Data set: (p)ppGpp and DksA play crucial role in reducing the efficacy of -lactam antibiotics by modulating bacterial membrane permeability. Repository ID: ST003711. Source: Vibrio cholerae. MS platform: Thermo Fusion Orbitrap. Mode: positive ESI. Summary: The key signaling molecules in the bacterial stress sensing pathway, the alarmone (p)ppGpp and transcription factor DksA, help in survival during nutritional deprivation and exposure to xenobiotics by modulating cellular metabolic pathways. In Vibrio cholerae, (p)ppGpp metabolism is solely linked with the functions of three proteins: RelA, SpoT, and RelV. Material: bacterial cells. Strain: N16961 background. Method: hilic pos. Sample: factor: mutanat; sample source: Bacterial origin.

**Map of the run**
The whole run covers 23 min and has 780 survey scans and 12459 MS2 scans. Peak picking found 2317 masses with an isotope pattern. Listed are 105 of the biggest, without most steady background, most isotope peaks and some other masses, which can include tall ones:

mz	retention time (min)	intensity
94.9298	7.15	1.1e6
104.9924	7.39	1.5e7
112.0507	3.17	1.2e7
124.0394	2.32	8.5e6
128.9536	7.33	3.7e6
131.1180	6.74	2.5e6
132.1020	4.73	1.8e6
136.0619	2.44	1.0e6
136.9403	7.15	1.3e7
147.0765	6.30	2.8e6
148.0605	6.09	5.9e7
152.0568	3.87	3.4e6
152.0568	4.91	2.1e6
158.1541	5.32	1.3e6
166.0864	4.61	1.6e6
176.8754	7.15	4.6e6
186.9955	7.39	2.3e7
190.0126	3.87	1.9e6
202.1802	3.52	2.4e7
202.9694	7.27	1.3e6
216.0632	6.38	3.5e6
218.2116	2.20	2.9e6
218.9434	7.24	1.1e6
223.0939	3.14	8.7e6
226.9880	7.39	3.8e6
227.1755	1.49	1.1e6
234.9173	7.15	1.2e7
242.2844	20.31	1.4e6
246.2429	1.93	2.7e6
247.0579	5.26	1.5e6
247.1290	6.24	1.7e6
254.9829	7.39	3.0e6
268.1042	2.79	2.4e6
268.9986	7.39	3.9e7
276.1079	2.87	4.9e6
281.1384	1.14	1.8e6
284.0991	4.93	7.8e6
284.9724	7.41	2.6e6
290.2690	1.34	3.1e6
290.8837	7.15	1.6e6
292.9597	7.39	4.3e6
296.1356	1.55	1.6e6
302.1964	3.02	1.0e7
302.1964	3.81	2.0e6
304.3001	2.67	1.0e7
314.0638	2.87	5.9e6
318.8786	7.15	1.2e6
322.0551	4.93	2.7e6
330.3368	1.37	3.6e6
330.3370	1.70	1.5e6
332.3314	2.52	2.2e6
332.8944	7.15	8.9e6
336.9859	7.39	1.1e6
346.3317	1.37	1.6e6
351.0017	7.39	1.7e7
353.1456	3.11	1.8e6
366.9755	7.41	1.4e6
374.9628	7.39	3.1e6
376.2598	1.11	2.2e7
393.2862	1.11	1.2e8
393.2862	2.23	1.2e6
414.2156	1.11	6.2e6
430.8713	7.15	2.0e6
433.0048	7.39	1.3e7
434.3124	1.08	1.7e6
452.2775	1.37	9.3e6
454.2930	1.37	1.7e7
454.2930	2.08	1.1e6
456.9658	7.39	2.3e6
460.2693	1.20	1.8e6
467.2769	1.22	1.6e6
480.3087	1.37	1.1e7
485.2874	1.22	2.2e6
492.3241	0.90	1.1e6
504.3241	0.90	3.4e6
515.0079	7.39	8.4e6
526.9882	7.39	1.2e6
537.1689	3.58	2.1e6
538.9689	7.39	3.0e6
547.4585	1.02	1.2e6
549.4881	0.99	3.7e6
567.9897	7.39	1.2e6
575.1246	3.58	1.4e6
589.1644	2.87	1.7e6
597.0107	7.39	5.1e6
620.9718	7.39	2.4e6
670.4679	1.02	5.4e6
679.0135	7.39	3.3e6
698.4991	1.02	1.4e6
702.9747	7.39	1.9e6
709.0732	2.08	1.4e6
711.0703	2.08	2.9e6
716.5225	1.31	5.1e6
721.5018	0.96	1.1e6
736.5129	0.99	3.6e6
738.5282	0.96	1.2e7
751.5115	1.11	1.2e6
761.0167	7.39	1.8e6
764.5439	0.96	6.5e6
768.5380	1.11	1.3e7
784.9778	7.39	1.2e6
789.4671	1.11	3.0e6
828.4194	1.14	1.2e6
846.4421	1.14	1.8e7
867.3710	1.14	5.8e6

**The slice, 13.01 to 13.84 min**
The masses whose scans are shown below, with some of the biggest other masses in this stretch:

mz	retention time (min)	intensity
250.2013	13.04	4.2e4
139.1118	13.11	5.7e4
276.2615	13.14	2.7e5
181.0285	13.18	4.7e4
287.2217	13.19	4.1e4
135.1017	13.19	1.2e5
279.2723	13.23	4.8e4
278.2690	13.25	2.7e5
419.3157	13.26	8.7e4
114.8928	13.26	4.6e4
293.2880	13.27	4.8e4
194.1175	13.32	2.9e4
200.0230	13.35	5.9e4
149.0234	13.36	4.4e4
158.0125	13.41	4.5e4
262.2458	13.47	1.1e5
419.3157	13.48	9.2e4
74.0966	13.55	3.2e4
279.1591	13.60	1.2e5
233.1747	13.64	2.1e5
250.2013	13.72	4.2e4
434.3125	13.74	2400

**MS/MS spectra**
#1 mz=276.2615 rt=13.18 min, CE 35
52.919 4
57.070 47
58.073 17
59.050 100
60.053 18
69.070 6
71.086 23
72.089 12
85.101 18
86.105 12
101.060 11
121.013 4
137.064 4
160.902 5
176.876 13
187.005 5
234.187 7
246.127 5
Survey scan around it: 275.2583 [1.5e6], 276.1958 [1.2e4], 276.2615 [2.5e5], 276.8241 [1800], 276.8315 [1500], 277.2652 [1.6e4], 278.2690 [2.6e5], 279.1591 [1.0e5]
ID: C16H35O3+; most likely C16H34O3 as [M+H]+. No structure assigned. The selected precursor is its M+1 isotope peak.

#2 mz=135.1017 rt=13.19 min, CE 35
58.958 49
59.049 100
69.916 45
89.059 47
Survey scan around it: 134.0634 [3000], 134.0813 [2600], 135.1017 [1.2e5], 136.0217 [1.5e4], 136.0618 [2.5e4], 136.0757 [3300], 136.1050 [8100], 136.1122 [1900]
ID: C6H15O3+; most likely C6H14O3 as [M+H]+. No structure assigned.

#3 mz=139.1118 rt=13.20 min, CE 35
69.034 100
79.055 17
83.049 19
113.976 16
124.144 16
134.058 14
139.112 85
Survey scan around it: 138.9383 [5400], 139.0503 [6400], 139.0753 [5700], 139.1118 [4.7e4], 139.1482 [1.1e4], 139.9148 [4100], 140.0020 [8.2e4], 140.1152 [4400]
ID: Fragment formulas: 83.049 C5H7O+, 79.055 C6H7+, 69.034 C4H5O+. Tentatively Isophorone, CC1=CC(=O)CC(C)(C)C1 (C9H14O, [M+H]+).
Possible structures for C9H14O [M+H]+ (probability): 0.53 Isophorone, CC1=CC(=O)CC(C)(C)C1; 0.05 3,5,6-trimethylcyclohex-2-en-1-one, CC1=CC(=O)C(C)C(C)C1; 0.42 other

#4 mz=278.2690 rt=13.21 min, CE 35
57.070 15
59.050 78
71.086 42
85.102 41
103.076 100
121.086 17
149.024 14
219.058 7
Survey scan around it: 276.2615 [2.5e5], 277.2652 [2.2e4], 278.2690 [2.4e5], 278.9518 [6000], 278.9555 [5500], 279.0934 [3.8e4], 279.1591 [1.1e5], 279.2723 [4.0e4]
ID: Fragments: 121.086 C5H13O3+, 103.076 C5H11O2+, 85.102 C6H13+, 71.086 C5H11+, 59.050 C3H7O+, 57.070 C4H9+. [M+NH4]+ of C15H32O3; a weak lead is 1-[2-(2-methoxyethoxy)ethoxy]decane, CCCCCCCCCCOCCOCCOC or something close to it. Likely class: Organooxygen compounds.

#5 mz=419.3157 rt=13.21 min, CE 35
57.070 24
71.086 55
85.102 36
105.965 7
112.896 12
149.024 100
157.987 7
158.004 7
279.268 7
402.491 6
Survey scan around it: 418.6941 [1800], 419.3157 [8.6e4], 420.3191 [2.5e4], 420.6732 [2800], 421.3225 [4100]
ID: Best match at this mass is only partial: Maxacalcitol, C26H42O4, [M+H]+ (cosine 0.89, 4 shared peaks). Candidate ion formulas, none certain: C26H43O4+ 0.78. If right, neutral C26H42O4, [M+H]+. Under C26H43O4+: fragments: 149.024 C8H5O3+, 85.102 C6H13+, 71.086 C5H11+, 57.070 C4H9+.

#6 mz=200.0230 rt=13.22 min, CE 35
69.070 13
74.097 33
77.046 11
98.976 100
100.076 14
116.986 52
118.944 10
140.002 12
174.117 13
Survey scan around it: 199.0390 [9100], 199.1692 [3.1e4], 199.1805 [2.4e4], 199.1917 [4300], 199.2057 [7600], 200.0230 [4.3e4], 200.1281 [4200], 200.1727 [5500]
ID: Reads as inorganic or metal-containing ion.

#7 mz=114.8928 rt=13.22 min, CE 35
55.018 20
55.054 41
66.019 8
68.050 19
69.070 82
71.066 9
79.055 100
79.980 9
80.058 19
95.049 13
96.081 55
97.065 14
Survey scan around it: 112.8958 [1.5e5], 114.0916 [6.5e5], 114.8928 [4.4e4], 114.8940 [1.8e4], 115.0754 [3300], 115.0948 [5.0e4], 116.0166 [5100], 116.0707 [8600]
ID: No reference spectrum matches. No confident formula. The spectrum may be mixed.

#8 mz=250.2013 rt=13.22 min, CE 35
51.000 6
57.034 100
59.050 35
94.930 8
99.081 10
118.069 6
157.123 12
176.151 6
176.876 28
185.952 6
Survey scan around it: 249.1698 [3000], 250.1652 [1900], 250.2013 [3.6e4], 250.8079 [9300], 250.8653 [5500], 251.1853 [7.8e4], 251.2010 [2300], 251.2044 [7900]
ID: Fragments: 157.123 C9H17O2+, 59.050 C3H7O+, 57.034 C3H5O+. Ion formula probably C12H28NO4+.
Possible structures for C12H24O4 [M+NH4]+ (probability): 0.31 C=CCOCC(C)OCC(C)OCC(C)O; 0.05 2-[2-(2-prop-2-enoxypropoxy)propoxy]propan-1-ol, C=CCOC(C)COC(C)COC(C)CO; 0.64 other

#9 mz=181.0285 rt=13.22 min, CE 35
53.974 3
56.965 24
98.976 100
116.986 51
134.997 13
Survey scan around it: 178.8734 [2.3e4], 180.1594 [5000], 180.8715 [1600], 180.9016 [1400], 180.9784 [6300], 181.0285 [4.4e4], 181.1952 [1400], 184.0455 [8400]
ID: Reads as inorganic or metal-containing ion.

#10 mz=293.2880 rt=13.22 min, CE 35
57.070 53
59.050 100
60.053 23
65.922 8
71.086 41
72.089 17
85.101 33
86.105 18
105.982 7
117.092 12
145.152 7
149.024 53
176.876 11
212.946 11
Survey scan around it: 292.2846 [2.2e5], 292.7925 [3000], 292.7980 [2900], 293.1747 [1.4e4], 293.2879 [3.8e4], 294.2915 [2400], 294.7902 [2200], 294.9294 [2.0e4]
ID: C16H38NO3+; most likely C16H34O3 as [M+NH4]+. No structure assigned. The selected precursor is its M+1 isotope peak.

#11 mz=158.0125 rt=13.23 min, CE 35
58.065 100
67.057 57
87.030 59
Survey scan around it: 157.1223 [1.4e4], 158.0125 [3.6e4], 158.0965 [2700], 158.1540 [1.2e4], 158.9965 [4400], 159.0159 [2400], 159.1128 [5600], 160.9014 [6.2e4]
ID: Reads as inorganic or metal-containing ion. A better scan would help confirm this.

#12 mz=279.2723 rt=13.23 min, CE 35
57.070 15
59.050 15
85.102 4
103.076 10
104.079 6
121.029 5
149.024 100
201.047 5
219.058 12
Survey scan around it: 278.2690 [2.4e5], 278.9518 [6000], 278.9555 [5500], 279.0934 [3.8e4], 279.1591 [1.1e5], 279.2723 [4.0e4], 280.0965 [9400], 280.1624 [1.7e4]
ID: Composition C15H36NO3+; not identified further. The selected precursor is its M+1 isotope peak. The spectrum may be mixed.

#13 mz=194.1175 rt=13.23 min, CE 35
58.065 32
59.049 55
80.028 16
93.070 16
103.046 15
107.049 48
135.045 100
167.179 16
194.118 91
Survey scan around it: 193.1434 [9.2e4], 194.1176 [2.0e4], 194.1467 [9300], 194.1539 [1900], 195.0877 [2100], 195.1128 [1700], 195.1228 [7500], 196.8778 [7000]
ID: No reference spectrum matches. No confident formula. Neutral losses: C3H9N to 135.045.

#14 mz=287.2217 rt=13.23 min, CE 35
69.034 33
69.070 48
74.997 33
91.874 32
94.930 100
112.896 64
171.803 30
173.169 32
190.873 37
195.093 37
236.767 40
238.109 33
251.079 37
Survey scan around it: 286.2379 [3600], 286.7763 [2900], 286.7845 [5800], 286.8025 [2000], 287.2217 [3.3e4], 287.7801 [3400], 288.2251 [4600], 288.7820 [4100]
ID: Assigned ions: 69.070 C5H9+, 69.034 C4H5O+. Ion formula probably C16H31O4+. Much of the strong signal is not assigned to this ion.

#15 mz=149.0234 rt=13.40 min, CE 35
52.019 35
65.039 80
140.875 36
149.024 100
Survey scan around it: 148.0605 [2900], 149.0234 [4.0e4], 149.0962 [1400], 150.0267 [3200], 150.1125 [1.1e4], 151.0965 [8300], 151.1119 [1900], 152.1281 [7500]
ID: Composition C8H5O3+; not identified further. Possibly formed in the source.

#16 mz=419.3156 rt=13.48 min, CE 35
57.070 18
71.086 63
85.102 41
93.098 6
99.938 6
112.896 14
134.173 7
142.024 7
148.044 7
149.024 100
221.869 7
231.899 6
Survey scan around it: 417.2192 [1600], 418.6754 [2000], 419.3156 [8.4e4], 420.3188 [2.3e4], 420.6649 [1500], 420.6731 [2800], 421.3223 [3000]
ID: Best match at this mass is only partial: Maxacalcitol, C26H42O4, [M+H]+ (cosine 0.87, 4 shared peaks). Candidate ion formulas, none certain: C26H43O4+ 0.80. Under C26H43O4+: fragments: 149.024 C8H5O3+, 85.102 C6H13+, 71.086 C5H11+, 57.070 C4H9+.

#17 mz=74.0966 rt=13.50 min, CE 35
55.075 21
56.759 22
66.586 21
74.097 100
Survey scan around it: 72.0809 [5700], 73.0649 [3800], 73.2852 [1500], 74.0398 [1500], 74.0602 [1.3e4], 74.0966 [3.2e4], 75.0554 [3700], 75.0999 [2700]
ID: Ion formula probably C4H12N+. A better scan would help confirm this.

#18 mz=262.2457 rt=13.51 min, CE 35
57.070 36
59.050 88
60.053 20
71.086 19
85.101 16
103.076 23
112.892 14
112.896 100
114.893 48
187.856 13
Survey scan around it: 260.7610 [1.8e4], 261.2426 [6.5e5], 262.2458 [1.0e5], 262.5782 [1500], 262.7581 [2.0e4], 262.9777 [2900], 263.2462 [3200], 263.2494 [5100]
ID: Composition C15H33O3+; not identified further. The selected precursor is its M+1 isotope peak.

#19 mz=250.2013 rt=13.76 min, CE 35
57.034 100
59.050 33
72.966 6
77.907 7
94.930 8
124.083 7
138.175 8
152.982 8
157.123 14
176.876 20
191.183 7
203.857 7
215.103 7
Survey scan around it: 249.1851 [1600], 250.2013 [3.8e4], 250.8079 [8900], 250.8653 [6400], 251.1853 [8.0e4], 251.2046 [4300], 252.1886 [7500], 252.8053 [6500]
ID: Composition C12H28NO4+; not identified further. This ion alone may not settle the call.

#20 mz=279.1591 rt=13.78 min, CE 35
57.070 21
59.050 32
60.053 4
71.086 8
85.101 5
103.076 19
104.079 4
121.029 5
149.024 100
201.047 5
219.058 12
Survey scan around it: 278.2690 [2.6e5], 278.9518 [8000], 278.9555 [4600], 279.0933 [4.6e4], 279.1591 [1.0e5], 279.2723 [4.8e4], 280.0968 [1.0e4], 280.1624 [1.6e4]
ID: Assigned ions: 149.024 C8H5O3+, 59.050 C3H7O+, 57.070 C4H9+. C16H23O4+; most likely C16H22O4 as [M+H]+. No structure assigned. Likely class: Benzene and substituted derivatives.

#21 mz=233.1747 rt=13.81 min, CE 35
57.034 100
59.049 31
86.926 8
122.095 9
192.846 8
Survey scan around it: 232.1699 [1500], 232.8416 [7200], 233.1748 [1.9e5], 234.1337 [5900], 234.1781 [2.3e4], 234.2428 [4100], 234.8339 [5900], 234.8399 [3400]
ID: Assigned product ions: 59.049 C3H7O+, 57.034 C3H5O+. Composition C12H25O4+; not identified further.
Possible structures (probability): 0.07 CC=COC(C)COCC(C)OCC(C)O as [M+H]+ (in silico); 0.04 Tetrapropylene glycol, CC(O)COC(C)COC(C)COC(C)CO as [M+H-H2O]+; 0.03 3-[3-(3-prop-2-enoxypropoxy)propoxy]propan-1-ol, C=CCOCCCOCCCOCCCO as [M+H]+; 0.86 other

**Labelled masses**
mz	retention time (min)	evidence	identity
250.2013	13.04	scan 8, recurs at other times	tentatively C12H28NO4+ (perhaps background, or a peak's tail)
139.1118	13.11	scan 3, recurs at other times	tentatively Isophorone, C9H14O [M+H]+ (perhaps background, or a peak's tail)
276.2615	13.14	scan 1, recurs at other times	perhaps an isotope peak of C16H35O3+ (perhaps background, or a peak's tail)
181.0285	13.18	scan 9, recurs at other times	probably an inorganic or metal-containing ion (perhaps background, or a peak's tail)
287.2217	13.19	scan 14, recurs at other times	tentatively C16H31O4+ (the spectrum may be mixed) (perhaps background, or a peak's tail)
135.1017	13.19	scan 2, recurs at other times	probably C6H14O3 [M+H]+ (perhaps background, or a peak's tail)
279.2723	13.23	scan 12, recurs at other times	perhaps an isotope peak of C15H36NO3+ (perhaps background, or a peak's tail)
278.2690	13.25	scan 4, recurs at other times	tentatively 1-[2-(2-methoxyethoxy)ethoxy]decane or an isomer, C15H32O3 [M+NH4]+, usually a lab contaminant (perhaps background, or a peak's tail)
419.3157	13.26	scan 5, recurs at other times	unknown (perhaps background, or a peak's tail)
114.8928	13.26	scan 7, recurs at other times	unknown (perhaps background, or a peak's tail)
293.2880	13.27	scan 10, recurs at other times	perhaps an isotope peak of C16H38NO3+ (perhaps background, or a peak's tail)
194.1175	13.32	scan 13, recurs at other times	unknown (perhaps background, or a peak's tail)
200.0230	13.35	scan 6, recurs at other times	probably an inorganic or metal-containing ion (perhaps background, or a peak's tail)
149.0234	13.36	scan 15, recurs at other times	C8H5O3+ (perhaps background, or a peak's tail)
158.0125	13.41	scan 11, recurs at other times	probably an inorganic or metal-containing ion (perhaps background, or a peak's tail)
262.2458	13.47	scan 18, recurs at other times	perhaps an isotope peak of C15H33O3+ (perhaps background, or a peak's tail)
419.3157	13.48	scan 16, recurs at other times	unknown (perhaps background, or a peak's tail)
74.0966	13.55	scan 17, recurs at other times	tentatively C4H12N+ (perhaps background, or a peak's tail)
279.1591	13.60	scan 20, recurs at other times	probably C16H22O4 [M+H]+ (perhaps background, or a peak's tail)
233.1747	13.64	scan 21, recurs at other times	C12H25O4+ (perhaps background, or a peak's tail)
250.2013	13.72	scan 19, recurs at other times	probably C12H28NO4+ (perhaps background, or a peak's tail)
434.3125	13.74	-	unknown